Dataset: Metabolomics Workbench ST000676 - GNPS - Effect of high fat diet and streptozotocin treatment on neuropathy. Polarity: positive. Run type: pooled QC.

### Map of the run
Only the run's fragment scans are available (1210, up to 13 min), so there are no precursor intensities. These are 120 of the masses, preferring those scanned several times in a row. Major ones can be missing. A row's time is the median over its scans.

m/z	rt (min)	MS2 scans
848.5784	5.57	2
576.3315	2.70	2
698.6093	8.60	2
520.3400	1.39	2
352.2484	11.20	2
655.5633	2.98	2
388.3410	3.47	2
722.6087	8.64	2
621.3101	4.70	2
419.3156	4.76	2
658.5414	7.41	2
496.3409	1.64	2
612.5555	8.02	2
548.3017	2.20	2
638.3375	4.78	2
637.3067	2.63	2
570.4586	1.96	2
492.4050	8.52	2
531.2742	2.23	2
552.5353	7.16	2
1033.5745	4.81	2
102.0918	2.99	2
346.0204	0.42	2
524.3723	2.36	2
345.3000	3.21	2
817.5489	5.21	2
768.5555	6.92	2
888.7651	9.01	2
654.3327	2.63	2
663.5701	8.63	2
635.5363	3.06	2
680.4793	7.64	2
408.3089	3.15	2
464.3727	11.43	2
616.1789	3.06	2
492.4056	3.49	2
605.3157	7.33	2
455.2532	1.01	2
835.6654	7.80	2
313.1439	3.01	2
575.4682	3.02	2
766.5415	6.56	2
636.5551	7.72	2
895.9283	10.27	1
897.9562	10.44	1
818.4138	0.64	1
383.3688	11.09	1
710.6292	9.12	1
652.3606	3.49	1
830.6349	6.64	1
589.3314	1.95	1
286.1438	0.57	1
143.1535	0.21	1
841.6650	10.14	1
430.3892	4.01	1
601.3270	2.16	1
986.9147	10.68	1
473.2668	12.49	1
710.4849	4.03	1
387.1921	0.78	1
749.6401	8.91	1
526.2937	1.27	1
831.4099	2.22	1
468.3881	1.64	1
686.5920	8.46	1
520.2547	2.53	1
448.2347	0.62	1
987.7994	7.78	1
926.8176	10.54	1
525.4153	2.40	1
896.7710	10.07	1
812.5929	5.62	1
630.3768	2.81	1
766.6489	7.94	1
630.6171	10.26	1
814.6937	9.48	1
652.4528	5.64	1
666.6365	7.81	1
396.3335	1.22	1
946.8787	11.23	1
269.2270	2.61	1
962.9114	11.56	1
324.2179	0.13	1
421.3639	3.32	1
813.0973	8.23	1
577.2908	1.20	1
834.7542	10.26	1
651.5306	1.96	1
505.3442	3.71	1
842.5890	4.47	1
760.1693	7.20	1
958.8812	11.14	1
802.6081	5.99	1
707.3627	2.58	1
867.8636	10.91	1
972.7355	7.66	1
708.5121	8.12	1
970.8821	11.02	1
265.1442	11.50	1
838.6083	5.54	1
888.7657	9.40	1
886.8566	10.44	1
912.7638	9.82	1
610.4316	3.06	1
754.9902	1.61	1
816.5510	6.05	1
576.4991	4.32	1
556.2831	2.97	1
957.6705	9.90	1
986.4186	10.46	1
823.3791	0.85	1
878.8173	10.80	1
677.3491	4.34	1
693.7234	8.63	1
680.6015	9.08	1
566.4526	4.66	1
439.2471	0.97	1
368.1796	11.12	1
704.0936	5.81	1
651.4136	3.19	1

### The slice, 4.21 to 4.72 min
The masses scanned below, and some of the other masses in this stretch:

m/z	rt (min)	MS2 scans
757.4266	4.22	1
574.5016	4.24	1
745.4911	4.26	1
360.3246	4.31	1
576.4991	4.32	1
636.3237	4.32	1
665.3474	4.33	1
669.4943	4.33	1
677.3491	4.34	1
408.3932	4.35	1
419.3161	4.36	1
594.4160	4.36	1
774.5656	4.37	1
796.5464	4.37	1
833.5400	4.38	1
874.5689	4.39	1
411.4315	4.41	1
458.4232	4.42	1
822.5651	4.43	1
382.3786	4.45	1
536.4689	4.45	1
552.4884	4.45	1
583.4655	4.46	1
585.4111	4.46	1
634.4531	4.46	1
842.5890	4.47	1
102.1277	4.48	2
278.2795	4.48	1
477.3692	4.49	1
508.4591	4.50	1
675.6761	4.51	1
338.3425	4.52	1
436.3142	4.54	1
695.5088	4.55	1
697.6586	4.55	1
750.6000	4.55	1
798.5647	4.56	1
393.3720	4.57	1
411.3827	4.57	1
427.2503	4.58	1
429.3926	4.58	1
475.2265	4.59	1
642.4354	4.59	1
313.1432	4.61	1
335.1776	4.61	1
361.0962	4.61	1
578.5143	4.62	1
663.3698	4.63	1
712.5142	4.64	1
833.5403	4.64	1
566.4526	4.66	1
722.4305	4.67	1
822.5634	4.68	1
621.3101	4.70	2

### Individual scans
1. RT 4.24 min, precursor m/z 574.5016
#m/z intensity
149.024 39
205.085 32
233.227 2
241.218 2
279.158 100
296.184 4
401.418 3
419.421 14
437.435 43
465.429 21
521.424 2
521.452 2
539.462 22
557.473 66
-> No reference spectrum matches. No formula scored well. Neutral losses: NH3 to 557.473, H2O + NH3 to 539.462.

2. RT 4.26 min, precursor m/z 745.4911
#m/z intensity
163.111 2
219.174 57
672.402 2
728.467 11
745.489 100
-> [M+NH4]+ of C44H61N3O6; best candidate, uncertain: CC(C)(C)c1cc(Cn2c(=O)n(Cc3cc(C(C)(C)C)c(O)c(C(C)(C)C)c3)c(=O)n(Cc3cc(C(C)(C)C)c(O)c(C(C)(C)C)c3)c2=O)ccc1O. Likely class: Benzene and substituted derivatives.
Assigned peaks:
745.489 C44H65N4O6+ (precursor)
728.467 C44H62N3O6+
672.402 C40H54N3O6+
219.174 C15H23O+
Candidates for C44H61N3O6 [M+NH4]+, with the chance of each:
CC(C)(C)c1cc(Cn2c(=O)n(Cc3cc(C(C)(C)C)c(O)c(C(C)(C)C)c3)c(=O)n(Cc3cc(C(C)(C)C)c(O)c(C(C)(C)C)c3)c2=O)ccc1O (0.67)
not listed (0.33)

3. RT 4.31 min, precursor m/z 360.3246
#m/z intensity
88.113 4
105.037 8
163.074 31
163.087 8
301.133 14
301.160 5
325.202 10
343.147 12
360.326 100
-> Ion formula probably C22H43NNaO+. This ion alone may not settle the call.

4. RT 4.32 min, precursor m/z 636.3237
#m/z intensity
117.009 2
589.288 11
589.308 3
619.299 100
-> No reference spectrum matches. Formula candidates: C36H44F2N3O5+ 0.11. Neutral losses: NH3 to 619.299.

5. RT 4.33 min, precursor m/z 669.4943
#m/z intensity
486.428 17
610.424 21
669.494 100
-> Ion C35H71N2NaO6P+, likely [M+Na]+ of C35H71N2O6P; structure open.
Assigned peaks:
669.494 C35H71N2NaO6P+ (precursor)
610.424 C32H62NNaO6P+

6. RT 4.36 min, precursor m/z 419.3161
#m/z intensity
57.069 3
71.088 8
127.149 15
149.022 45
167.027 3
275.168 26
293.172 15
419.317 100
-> Composition C26H43O4+; not identified further. This scan alone may not settle the call.

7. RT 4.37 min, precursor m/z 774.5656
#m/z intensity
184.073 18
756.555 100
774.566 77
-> Likely the lipid PC 34:2;O (C42H80NO9P, [M+H]+).
Assigned peaks:
774.566 C42H81NO9P+ (precursor)
756.555 C42H79NO8P+
184.073 C5H15NO4P+

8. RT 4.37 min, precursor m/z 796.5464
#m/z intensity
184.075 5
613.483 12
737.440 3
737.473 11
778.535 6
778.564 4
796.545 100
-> Comes out with scan 7, and the two masses fit one molecule, C42H80NO9P, as [M+H]+ there and [M+Na]+ here. Likely the lipid PC 34:2;O (C42H80NO9P, [M+Na]+). This ion alone may not settle the call.
Assigned peaks:
796.545 C42H80NNaO9P+ (precursor)
778.535 C42H78NNaO8P+
737.473 C39H71NaO9P+
184.075 C12H10NO+

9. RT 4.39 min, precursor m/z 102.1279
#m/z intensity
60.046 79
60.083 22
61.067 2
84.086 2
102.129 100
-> Ion formula probably C6H16N+. May be an in-source fragment.

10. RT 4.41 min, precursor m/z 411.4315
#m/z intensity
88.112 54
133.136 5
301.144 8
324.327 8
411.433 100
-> Ion formula probably C26H55N2O+.
Assigned peaks:
411.433 C26H55N2O+ (precursor)
324.327 C21H42NO+
88.112 C5H14N+
Candidates for C26H55N2O [M]+, with the chance of each:
diethyl-methyl-[3-(octadecanoylamino)propyl]azanium, CCCCCCCCCCCCCCCCCC(=O)NCCC[N+](C)(CC)CC (0.18)
dimethyl-[3-(octadecanoylamino)propyl]-propylazanium, CCCCCCCCCCCCCCCCCC(=O)NCCC[N+](C)(C)CCC (0.03)
not listed (0.79)

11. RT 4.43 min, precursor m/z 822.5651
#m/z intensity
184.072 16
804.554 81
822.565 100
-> Likely the lipid PC 38:6;O (C46H80NO9P, [M+H]+).
Assigned peaks:
822.565 C46H81NO9P+ (precursor)
804.554 C46H79NO8P+
184.072 C5H15NO4P+

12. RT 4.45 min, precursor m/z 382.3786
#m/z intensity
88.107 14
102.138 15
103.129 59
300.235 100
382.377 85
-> Ion formula probably C23H48N3O+. This scan alone may not settle the call.

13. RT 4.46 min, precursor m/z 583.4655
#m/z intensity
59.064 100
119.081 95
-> Ion formula probably C36H64NaO4+. This ion alone may not settle the call.

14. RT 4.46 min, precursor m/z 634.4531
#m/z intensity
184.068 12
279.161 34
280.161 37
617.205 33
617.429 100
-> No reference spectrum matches. No formula scored well. Neutral losses: NH3 to 617.429.

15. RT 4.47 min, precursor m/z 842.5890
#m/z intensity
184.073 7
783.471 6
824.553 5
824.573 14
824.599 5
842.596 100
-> Ion formula probably C46H85NO10P+. This scan alone may not settle the call.

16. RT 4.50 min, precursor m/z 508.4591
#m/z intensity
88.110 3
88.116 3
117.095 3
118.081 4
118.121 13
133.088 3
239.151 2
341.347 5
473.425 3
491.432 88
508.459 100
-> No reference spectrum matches. No formula scored well. Neutral losses: NH3 to 491.432.

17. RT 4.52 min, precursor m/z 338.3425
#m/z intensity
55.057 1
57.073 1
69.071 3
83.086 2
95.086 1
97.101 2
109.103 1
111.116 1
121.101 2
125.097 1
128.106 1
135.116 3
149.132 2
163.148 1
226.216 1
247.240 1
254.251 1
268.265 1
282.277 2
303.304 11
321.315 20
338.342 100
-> Composition C22H44NO+; not identified further. Likely class: Fatty Acyls.
Assigned peaks:
338.342 C22H44NO+ (precursor)
321.315 C22H41O+
303.304 C22H39+
282.277 C18H36NO+
268.265 C17H34NO+
226.216 C14H28NO+
163.148 C12H19+
149.132 C11H17+
135.116 C10H15+
128.106 C7H14NO+
125.097 C8H13O+
121.101 C9H13+
111.116 C8H15+
97.101 C7H13+
95.086 C7H11+
83.086 C6H11+

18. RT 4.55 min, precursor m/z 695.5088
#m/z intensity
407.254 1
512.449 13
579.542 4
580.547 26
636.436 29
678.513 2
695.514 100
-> Lipid SM 32:2;O2 (C37H73N2O6P, [M+Na]+); chains and positions are not fixed.
Assigned peaks:
695.514 C37H73N2NaO6P+ (precursor)
636.436 C34H64NNaO6P+

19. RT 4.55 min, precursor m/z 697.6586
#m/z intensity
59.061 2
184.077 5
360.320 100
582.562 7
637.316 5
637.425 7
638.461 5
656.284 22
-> Ion formula probably C44H86N2NaO2+. This ion alone may not settle the call.

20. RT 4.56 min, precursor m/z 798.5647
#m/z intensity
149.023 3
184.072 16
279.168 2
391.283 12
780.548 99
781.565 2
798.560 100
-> Composition C44H81NO9P+; not identified further.

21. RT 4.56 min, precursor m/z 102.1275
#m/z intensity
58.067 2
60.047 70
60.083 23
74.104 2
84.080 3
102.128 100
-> Ion formula probably C6H16N+.

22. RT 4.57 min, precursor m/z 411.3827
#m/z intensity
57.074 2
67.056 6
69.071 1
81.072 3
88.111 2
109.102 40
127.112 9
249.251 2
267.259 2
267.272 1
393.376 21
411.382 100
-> Composition C26H51O3+; not identified further. Likely class: Fatty Acyls. This scan alone may not settle the call.
Assigned peaks:
411.382 C26H51O3+ (precursor)
127.112 C8H15O+
109.102 C8H13+

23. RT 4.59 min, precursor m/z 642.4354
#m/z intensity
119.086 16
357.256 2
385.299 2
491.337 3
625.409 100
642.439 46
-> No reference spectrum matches. No formula scored well. Neutral losses: NH3 to 625.409. By mass alone: 119.086 C9H11+.

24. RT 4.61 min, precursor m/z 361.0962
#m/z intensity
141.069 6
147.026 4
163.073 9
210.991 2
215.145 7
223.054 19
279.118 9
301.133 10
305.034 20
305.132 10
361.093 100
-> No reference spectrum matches. No formula scored well. Neutral losses: C4H8 to 305.034. By mass alone: 141.069 C11H9+.

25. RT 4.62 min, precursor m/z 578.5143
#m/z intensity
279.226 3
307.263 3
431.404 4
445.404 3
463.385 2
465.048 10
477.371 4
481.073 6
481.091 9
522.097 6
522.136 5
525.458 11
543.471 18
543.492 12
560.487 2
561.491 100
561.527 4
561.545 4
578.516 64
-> Ion C36H68NO4+, likely [M+NH4]+ of C36H64O4; structure open. This scan alone may not settle the call.
Assigned peaks:
578.516 C36H68NO4+ (precursor)
561.491 C36H65O4+
Candidates for C36H64O4 [M+NH4]+, with the chance of each:
CCCCCCC1C=CC(CCCCCCCC(=O)O)C(C=CCCCCCCCC(=O)O)C1CCCCCC (0.27)
CCCCCC=CCC1C(CCCCCC)C=CC(CCCCCCCC(=O)O)C1CCCCCCCC(=O)O (0.11)
CCCCCC1C=CC(CCCCCCCCC(=O)O)C(C=CCCCCCCCCC(=O)O)C1CCCCC (0.07)
not listed (0.55)

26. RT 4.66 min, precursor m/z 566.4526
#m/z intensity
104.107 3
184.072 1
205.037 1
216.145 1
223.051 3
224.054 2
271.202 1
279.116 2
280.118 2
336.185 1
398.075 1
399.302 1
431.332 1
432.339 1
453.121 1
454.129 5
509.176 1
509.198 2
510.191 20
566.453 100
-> Ion formula probably C30H65NO6P+.

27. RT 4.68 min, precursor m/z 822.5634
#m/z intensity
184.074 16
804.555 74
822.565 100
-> Likely the lipid PC 38:6;O (C46H80NO9P, [M+H]+).
Assigned peaks:
822.565 C46H81NO9P+ (precursor)
804.555 C46H79NO8P+
184.074 C5H15NO4P+

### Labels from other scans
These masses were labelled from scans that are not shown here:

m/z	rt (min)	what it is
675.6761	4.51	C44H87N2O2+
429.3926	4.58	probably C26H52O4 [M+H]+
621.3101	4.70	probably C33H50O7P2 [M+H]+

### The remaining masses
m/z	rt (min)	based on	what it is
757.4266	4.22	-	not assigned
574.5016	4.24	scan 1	not assigned
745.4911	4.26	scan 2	tentatively CC(C)(C)c1cc(Cn2c(=O)n(Cc3cc(C(C)(C)C)c(O)c(C(C)(C)C)c3)c(=O)n(Cc3cc(C(C)(C)C)c(O)c(C(C)(C)C)c3)c2=O)ccc1O, C44H61N3O6 [M+NH4]+, usually a lab contaminant
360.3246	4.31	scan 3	tentatively C22H43NNaO+
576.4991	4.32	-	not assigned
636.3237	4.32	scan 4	not assigned
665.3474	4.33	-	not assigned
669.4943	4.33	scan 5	probably C35H71N2O6P [M+Na]+
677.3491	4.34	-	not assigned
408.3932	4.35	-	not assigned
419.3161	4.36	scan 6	probably C26H43O4+
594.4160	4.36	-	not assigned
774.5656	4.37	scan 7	likely PC 34:2;O, C42H80NO9P [M+H]+
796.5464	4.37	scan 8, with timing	probably [M+Na]+ of the molecule that gives 774.5656 (likely PC 34:2;O)
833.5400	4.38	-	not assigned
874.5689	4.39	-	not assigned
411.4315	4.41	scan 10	tentatively C26H55N2O+
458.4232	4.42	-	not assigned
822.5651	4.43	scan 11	likely PC 38:6;O, C46H80NO9P [M+H]+
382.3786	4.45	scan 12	tentatively C23H48N3O+
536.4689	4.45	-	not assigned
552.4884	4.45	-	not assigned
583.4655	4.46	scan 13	tentatively C36H64NaO4+
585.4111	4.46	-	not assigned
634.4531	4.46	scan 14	not assigned
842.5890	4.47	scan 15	tentatively C46H85NO10P+
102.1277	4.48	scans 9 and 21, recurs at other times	tentatively C6H16N+ (perhaps background, or a peak's tail)
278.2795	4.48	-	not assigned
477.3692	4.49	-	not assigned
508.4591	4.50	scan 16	not assigned
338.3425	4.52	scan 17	C22H44NO+
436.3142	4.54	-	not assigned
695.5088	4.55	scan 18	SM 32:2;O2, C37H73N2O6P [M+Na]+
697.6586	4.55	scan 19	tentatively C44H86N2NaO2+
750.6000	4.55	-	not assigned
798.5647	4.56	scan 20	probably C44H81NO9P+
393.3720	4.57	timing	probably [M+H-2H2O]+ of the molecule that gives 429.3926 (C26H52O4)
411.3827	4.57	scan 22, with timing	probably [M+H-H2O]+ of the molecule that gives 429.3926 (C26H52O4)
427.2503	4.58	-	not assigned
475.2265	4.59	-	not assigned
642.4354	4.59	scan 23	not assigned
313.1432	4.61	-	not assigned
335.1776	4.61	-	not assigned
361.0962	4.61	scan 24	not assigned
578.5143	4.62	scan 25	probably C36H64O4 [M+NH4]+
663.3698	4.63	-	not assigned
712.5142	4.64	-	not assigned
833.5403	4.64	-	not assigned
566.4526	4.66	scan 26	tentatively C30H65NO6P+
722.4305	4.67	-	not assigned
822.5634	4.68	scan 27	likely PC 38:6;O, C46H80NO9P [M+H]+

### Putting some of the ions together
- At 4.37 min, 2 masses probably come from one molecule, likely PC 34:2;O (C42H80NO9P): 774.5656 [M+H]+ and 796.5464 [M+Na]+.
- At 4.58 min, 3 masses probably come from one molecule, C26H52O4: 429.3926 [M+H]+, 411.3827 [M+H-H2O]+ and 393.3720 [M+H-2H2O]+.